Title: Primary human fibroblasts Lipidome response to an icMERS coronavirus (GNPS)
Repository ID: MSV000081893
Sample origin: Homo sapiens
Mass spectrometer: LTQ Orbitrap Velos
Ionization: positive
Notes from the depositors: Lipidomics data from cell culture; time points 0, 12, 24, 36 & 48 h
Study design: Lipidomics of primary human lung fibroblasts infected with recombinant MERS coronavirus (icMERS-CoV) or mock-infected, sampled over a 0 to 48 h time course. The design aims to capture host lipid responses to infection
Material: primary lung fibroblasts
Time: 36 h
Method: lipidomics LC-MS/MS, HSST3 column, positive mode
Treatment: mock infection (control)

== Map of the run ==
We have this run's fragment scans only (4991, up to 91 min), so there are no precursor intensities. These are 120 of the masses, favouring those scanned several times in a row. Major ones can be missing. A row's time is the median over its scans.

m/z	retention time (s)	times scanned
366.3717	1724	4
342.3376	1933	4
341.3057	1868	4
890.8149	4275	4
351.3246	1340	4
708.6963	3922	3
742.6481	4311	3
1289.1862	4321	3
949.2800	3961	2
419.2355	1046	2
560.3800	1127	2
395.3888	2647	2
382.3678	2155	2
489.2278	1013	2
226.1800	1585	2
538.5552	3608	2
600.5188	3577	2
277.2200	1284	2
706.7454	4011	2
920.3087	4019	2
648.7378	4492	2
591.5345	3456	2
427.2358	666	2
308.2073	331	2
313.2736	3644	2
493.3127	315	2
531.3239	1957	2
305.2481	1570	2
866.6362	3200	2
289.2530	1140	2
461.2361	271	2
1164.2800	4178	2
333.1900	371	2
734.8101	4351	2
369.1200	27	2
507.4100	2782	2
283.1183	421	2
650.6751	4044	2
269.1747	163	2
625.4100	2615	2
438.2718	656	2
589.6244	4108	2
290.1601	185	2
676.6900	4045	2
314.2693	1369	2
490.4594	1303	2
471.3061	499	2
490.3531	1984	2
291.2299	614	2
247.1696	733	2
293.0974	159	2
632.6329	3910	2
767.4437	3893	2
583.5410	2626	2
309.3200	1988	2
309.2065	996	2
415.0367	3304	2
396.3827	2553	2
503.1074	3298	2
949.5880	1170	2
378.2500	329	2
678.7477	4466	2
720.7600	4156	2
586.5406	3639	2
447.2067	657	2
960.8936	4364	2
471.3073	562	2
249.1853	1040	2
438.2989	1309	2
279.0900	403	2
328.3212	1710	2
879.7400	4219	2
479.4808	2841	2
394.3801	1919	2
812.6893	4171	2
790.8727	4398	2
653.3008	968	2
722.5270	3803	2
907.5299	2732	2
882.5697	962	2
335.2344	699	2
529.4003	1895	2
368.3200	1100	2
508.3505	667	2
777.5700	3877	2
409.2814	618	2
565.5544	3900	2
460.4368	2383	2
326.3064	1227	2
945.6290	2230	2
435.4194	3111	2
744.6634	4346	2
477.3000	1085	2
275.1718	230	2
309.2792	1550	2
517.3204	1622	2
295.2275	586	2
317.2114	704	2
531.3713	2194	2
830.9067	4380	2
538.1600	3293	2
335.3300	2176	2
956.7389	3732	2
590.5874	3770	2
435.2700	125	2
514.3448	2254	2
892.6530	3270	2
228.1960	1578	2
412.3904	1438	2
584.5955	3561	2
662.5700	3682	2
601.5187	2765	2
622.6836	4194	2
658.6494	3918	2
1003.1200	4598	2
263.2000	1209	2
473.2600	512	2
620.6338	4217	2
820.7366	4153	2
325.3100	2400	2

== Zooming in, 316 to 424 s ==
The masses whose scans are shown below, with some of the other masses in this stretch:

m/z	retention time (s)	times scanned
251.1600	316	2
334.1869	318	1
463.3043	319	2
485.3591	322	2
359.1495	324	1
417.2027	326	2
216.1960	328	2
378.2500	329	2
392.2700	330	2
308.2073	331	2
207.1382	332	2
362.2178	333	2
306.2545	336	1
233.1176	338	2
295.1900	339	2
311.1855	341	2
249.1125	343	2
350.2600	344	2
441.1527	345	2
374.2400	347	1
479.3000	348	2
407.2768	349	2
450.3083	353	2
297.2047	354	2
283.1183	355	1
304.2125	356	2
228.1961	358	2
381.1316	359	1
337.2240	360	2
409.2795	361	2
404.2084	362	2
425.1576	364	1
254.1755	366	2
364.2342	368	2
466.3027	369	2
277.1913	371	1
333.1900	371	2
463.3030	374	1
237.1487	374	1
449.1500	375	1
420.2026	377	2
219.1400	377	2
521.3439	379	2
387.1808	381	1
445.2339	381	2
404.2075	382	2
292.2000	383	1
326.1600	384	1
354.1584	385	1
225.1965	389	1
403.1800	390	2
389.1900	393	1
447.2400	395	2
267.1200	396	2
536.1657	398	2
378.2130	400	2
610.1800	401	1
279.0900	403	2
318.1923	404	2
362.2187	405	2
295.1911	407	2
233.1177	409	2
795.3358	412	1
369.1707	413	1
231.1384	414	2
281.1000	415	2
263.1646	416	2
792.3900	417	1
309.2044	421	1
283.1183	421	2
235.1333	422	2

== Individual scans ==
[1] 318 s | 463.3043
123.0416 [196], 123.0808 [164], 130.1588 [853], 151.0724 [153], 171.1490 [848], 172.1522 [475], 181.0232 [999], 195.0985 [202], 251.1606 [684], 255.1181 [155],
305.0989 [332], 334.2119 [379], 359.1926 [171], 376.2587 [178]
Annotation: Fragments with one fitting formula: 130.1588 C8H20N+.

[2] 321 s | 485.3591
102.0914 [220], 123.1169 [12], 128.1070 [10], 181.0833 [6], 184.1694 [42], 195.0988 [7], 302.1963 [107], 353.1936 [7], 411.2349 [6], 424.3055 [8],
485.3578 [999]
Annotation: Likely CC1(C)CC(OC(=O)CCC(=O)OC2CC(C)(C)N(CCO)C(C)(C)C2)CC(C)(C)N1CCO (C26H48N2O6, [M+H]+). Estimated probability 0.71. Class: Piperidines.
Structure candidates for C26H48N2O6 [M+H]+, most likely first:
  CC1(C)CC(OC(=O)CCC(=O)OC2CC(C)(C)N(CCO)C(C)(C)C2)CC(C)(C)N1CCO (71%)
  CCON1C(C)(C)CC(OC(=O)CCC(=O)OC2CC(C)(C)N(OCC)C(C)(C)C2)CC1(C)C (4%)
  none of these (25%)
Peak assignments:
  485.3578 = precursor
  302.1963 = C15H28NO5+ (loss of C11H21NO)
  184.1694 = C11H22NO+
  128.1070 = C7H14NO+
  123.1169 = C9H15+
  102.0914 = C5H12NO+

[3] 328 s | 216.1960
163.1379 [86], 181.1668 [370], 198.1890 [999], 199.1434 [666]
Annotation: Ion formula C12H26NO2+; adduct and structure open. Much of the strong signal is not assigned to this ion.

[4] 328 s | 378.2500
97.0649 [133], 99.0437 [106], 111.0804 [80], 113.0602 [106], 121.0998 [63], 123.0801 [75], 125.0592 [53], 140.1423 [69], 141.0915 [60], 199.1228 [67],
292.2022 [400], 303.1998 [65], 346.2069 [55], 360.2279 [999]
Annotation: Fragments with one fitting formula: 141.0915 C8H13O2+, 140.1423 C9H18N+, 113.0602 C6H9O2+.

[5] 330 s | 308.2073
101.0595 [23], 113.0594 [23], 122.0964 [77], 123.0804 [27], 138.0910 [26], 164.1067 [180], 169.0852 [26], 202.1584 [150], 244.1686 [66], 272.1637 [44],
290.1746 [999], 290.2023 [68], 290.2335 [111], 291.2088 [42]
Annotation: No confident match or formula.

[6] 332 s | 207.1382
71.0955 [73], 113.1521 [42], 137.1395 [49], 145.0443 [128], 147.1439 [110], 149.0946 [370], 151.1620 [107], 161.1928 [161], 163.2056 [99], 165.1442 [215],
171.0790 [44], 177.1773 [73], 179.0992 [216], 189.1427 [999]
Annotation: Ion formula C13H19O2+; adduct and structure open. A better scan would help confirm this. Much of the strong signal is not assigned to this ion.

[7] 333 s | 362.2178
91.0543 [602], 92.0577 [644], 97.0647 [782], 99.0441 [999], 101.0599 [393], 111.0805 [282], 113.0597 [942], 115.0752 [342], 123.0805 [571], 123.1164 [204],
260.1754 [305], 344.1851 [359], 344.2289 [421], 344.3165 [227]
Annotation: Ion C17H32NO7+, likely [M+NH4]+ of C17H28O7; structure open. A better scan would help confirm this. Estimated probability 0.79.
Peak assignments:
  344.1851 = C17H28O7+•
  123.1164 = C9H15+
  123.0805 = C8H11O+
  115.0752 = C6H11O2+
  113.0597 = C6H9O2+
  111.0805 = C7H11O+
  101.0599 = C5H9O2+
  99.0441 = C5H7O2+
  97.0647 = C6H9O+
  91.0543 = C7H7+

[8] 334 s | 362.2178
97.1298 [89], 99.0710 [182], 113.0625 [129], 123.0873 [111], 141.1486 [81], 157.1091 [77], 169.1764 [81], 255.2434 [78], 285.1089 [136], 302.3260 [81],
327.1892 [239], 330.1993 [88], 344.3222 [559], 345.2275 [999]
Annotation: Ion formula C17H32NO7+; adduct and structure open. A better scan would help confirm this. Much of the strong signal is not assigned to this ion.

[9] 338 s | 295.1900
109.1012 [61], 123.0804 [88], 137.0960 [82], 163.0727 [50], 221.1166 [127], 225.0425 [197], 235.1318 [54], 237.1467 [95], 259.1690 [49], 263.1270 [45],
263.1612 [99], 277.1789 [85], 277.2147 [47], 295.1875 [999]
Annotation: Neutral losses: H2O to 277.1789, 2 H2O to 259.1690. Fragments with one fitting formula: 109.1012 C8H13+.

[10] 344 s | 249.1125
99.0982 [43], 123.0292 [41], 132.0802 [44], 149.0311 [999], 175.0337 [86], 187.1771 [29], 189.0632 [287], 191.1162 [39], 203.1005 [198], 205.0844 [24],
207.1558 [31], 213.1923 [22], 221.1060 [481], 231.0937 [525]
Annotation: Ion formula C14H17O4+; adduct and structure open. A better scan would help confirm this. Much of the strong signal is not assigned to this ion.

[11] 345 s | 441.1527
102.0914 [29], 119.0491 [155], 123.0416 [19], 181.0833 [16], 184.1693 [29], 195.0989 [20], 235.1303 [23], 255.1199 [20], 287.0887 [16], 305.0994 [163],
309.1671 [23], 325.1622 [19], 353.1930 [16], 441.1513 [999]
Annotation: Ion C22H26NaO8+, likely [M+Na]+ of C22H26O8; structure open. Estimated probability 0.93. Class: Benzene and substituted derivatives.
Structure candidates for C22H26O8 [M+Na]+, most likely first:
  Cc1ccc(C(=O)OCC(O)C(O)C(O)C(O)COC(=O)c2ccc(C)cc2)cc1 (in silico) (13%)
  O=C(Cc1ccccc1)OCC(O)C(O)C(O)C(O)COC(=O)Cc1ccccc1 (3%)
  none of these (84%)
Peak assignments:
  441.1513 = precursor
  305.0994 = C14H18NaO6+ (loss of C8H8O2)
  287.0887 = C14H16NaO5+ (loss of C8H10O3)
  255.1199 = C11H20NaO5+ (loss of C11H6O3)
  235.1303 = C12H20NaO3+
  195.0989 = C9H16NaO3+
  181.0833 = C8H14NaO3+
  123.0416 = C5H8NaO2+
  119.0491 = C8H7O+

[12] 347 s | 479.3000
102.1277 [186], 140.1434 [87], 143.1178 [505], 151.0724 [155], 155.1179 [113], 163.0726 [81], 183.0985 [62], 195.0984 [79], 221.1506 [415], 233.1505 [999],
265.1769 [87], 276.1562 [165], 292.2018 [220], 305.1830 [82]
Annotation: Best ion formula, uncertain: C27H43O7+. A better scan would help confirm this. Much of the strong signal is not assigned to this ion.

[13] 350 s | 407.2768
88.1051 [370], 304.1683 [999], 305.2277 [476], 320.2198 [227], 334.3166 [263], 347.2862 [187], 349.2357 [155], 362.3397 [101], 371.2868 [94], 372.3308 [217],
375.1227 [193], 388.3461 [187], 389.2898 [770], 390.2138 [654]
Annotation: Best ion formula, uncertain: C22H40NaO5+. The call may need more than this one scan. Much of the strong signal is not assigned to this ion.

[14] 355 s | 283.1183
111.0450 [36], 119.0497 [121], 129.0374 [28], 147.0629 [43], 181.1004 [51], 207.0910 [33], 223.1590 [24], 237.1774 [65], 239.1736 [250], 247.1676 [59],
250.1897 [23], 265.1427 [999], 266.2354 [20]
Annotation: Best ion formula, uncertain: C14H19O6+. A better scan would help confirm this. Much of the strong signal is not assigned to this ion.

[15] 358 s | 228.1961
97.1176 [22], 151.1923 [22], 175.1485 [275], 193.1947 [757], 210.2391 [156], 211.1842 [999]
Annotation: Ion formula C13H26NO2+; adduct and structure open. A better scan would help confirm this. Much of the strong signal is not assigned to this ion.

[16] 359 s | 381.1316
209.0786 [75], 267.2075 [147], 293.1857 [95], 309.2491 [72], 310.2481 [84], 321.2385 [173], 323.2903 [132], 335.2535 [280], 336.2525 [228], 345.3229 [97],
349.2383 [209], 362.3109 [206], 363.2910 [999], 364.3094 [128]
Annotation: Best ion formula, uncertain: C20H22NaO6+. A better scan would help confirm this.

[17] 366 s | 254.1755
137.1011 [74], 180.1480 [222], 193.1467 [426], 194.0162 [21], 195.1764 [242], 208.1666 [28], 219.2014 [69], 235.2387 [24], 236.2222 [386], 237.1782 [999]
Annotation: Ion formula C14H24NO3+; adduct and structure open. A better scan would help confirm this. Much of the strong signal is not assigned to this ion.

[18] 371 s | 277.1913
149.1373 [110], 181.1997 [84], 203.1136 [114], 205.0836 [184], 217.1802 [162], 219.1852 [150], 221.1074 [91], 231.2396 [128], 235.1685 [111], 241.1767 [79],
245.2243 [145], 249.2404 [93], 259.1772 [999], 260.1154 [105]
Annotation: Best ion formula, uncertain: C16H25N2O2+.

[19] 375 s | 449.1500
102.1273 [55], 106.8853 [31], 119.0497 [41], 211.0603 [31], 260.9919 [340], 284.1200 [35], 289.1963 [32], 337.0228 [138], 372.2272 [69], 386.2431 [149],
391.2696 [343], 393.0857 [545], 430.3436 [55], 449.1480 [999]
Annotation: Neutral losses: C4H8 to 393.0857. Fragments with one fitting formula: 102.1273 C6H16N+.

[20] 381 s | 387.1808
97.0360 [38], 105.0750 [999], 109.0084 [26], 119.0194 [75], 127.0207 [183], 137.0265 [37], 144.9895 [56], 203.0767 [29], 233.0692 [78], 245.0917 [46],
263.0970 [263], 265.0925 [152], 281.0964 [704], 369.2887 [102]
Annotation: Best ion formula, uncertain: C22H27O6+. A better scan would help confirm this. Much of the strong signal is not assigned to this ion.

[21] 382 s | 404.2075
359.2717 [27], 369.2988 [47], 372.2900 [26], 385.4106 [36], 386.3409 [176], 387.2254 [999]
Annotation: Best ion formula, uncertain: C22H30NO6+. A better scan would help confirm this. Much of the strong signal is not assigned to this ion.

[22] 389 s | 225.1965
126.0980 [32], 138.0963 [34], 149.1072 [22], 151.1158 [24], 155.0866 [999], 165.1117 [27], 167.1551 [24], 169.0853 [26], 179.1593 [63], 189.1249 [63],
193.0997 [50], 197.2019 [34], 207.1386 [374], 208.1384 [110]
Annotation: Ion formula C13H25N2O+; adduct and structure open. A better scan would help confirm this. Much of the strong signal is not assigned to this ion.

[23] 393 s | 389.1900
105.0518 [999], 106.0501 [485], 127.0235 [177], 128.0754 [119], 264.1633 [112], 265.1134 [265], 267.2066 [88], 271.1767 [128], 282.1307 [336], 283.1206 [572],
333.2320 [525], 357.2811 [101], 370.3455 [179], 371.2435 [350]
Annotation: Fragments with one fitting formula: 106.0501 C3H8NO3+.

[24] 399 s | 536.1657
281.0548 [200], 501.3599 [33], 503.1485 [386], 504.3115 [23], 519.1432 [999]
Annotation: Likely siloxane background ion. A better scan would help confirm this. Estimated probability 0.93.

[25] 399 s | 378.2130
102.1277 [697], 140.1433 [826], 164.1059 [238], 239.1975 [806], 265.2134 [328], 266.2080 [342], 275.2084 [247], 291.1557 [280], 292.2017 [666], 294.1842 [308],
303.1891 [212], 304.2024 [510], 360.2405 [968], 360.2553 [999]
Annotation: Fragments with one fitting formula: 140.1433 C9H18N+, 102.1277 C6H16N+.

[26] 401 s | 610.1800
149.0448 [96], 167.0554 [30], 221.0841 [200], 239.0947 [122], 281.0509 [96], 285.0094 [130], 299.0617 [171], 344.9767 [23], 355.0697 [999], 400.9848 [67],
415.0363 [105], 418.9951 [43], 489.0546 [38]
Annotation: Likely siloxane background ion. A better scan would help confirm this. Estimated probability 0.86.

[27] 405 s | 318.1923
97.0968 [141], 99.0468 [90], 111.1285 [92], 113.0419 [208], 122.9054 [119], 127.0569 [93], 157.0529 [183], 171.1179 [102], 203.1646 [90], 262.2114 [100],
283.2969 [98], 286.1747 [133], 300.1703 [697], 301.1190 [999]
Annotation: Best ion formula, uncertain: C15H28NO6+. A better scan would help confirm this.

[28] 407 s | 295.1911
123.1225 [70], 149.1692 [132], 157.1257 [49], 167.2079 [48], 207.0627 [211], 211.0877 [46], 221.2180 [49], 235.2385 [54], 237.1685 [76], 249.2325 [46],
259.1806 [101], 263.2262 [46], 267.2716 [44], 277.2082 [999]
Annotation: Ion formula C17H27O4+; adduct and structure open. A better scan would help confirm this. Much of the strong signal is not assigned to this ion.

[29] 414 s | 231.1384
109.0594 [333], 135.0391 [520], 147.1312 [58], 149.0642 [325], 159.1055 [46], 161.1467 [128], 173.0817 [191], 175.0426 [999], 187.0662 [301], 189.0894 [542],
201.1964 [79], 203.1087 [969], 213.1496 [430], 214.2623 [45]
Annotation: Best ion formula, uncertain: C15H19O2+. Much of the strong signal is not assigned to this ion.

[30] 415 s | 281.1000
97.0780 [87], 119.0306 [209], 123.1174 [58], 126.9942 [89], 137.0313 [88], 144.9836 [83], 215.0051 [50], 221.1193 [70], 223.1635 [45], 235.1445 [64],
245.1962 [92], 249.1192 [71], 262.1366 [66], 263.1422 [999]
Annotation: Ion formula C14H17O6+; adduct and structure open. A better scan would help confirm this. Much of the strong signal is not assigned to this ion.

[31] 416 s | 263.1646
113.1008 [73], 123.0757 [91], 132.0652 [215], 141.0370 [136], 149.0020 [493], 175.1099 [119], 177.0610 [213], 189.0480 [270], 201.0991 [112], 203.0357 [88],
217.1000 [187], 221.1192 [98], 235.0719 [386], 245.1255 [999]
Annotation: Ion formula C16H23O3+; adduct and structure open. A better scan would help confirm this. Much of the strong signal is not assigned to this ion.

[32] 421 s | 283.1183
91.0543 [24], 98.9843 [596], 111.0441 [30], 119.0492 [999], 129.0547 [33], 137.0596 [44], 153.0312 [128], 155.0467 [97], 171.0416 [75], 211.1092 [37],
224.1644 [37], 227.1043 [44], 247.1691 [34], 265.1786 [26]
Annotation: Ion C14H19O6+, likely [M+H]+ of C14H18O6; structure open. Estimated probability 0.81.
Structure candidates for C14H20O7 [M+H-H2O]+, most likely first:
  Cc1ccc(C(=O)OCC(O)C(O)C(O)C(O)CO)cc1 (11%)
  Cc1ccccc1C(=O)OCC(O)C(O)C(O)C(O)CO (3%)
  none of these (86%)
Peak assignments:
  137.0596 = C8H9O2+ (loss of C6H10O4)
  119.0492 = C8H7O+ (loss of C6H12O5)

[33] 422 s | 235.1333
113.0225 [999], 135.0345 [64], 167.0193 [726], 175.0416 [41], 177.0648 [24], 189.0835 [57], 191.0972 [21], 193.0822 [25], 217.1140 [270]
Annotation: Best ion formula, uncertain: C14H19O3+. Estimated probability 0.76.
Peak assignments:
  113.0225 = C5H5O3+ (loss of C9H14)

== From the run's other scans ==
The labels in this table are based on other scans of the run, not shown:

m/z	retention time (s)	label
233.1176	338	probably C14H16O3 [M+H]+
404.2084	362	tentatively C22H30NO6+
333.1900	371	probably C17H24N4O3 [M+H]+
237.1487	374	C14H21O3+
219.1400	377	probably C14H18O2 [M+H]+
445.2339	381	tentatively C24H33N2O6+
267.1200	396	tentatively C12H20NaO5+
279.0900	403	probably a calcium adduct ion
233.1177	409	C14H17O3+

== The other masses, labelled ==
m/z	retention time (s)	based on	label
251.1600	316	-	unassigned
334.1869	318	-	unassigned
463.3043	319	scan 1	unassigned
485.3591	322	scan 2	likely CC1(C)CC(OC(=O)CCC(=O)OC2CC(C)(C)N(CCO)C(C)(C)C2)CC(C)(C)N1CCO, C26H48N2O6 [M+H]+, usually a lab contaminant
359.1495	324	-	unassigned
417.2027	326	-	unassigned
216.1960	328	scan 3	probably C12H26NO2+ (the spectrum may be mixed)
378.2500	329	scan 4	unassigned
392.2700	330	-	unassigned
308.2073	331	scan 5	unassigned
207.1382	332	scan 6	probably C13H19O2+ (the spectrum may be mixed)
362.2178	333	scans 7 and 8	probably C17H28O7 [M+NH4]+
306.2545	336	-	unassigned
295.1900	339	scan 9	unassigned
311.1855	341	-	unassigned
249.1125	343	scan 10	probably C14H17O4+ (the spectrum may be mixed)
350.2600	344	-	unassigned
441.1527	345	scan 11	probably C22H26O8 [M+Na]+
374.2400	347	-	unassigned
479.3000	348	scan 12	tentatively C27H43O7+ (the spectrum may be mixed)
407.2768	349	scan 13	tentatively C22H40NaO5+ (the spectrum may be mixed)
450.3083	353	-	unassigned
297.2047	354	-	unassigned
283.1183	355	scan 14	tentatively C14H19O6+ (the spectrum may be mixed)
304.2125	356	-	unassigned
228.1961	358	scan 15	probably C13H26NO2+ (the spectrum may be mixed)
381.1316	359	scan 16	tentatively C20H22NaO6+
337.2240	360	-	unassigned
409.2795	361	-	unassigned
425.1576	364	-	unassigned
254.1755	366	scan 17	probably C14H24NO3+ (the spectrum may be mixed)
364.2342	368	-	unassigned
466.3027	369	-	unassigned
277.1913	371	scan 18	tentatively C16H25N2O2+
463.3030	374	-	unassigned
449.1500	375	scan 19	unassigned
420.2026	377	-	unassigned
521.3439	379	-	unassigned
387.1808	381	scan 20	tentatively C22H27O6+ (the spectrum may be mixed)
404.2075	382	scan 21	tentatively C22H30NO6+ (the spectrum may be mixed)
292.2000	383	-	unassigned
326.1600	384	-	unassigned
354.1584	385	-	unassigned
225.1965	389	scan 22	probably C13H25N2O+ (the spectrum may be mixed)
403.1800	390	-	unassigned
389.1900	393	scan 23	unassigned
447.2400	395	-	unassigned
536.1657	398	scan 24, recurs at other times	probably a siloxane background ion (perhaps background, or a peak's tail)
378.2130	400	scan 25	unassigned
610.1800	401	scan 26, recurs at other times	probably a siloxane background ion (perhaps background, or a peak's tail)
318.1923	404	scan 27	tentatively C15H28NO6+
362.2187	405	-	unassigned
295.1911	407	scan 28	probably C17H27O4+ (the spectrum may be mixed)
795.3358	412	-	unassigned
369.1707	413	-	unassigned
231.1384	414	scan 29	tentatively C15H19O2+ (the spectrum may be mixed)
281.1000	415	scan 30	probably C14H17O6+ (the spectrum may be mixed)
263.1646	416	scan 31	probably C16H23O3+ (the spectrum may be mixed)
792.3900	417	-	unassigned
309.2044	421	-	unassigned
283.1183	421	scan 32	probably C14H18O6 [M+H]+
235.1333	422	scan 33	tentatively C14H19O3+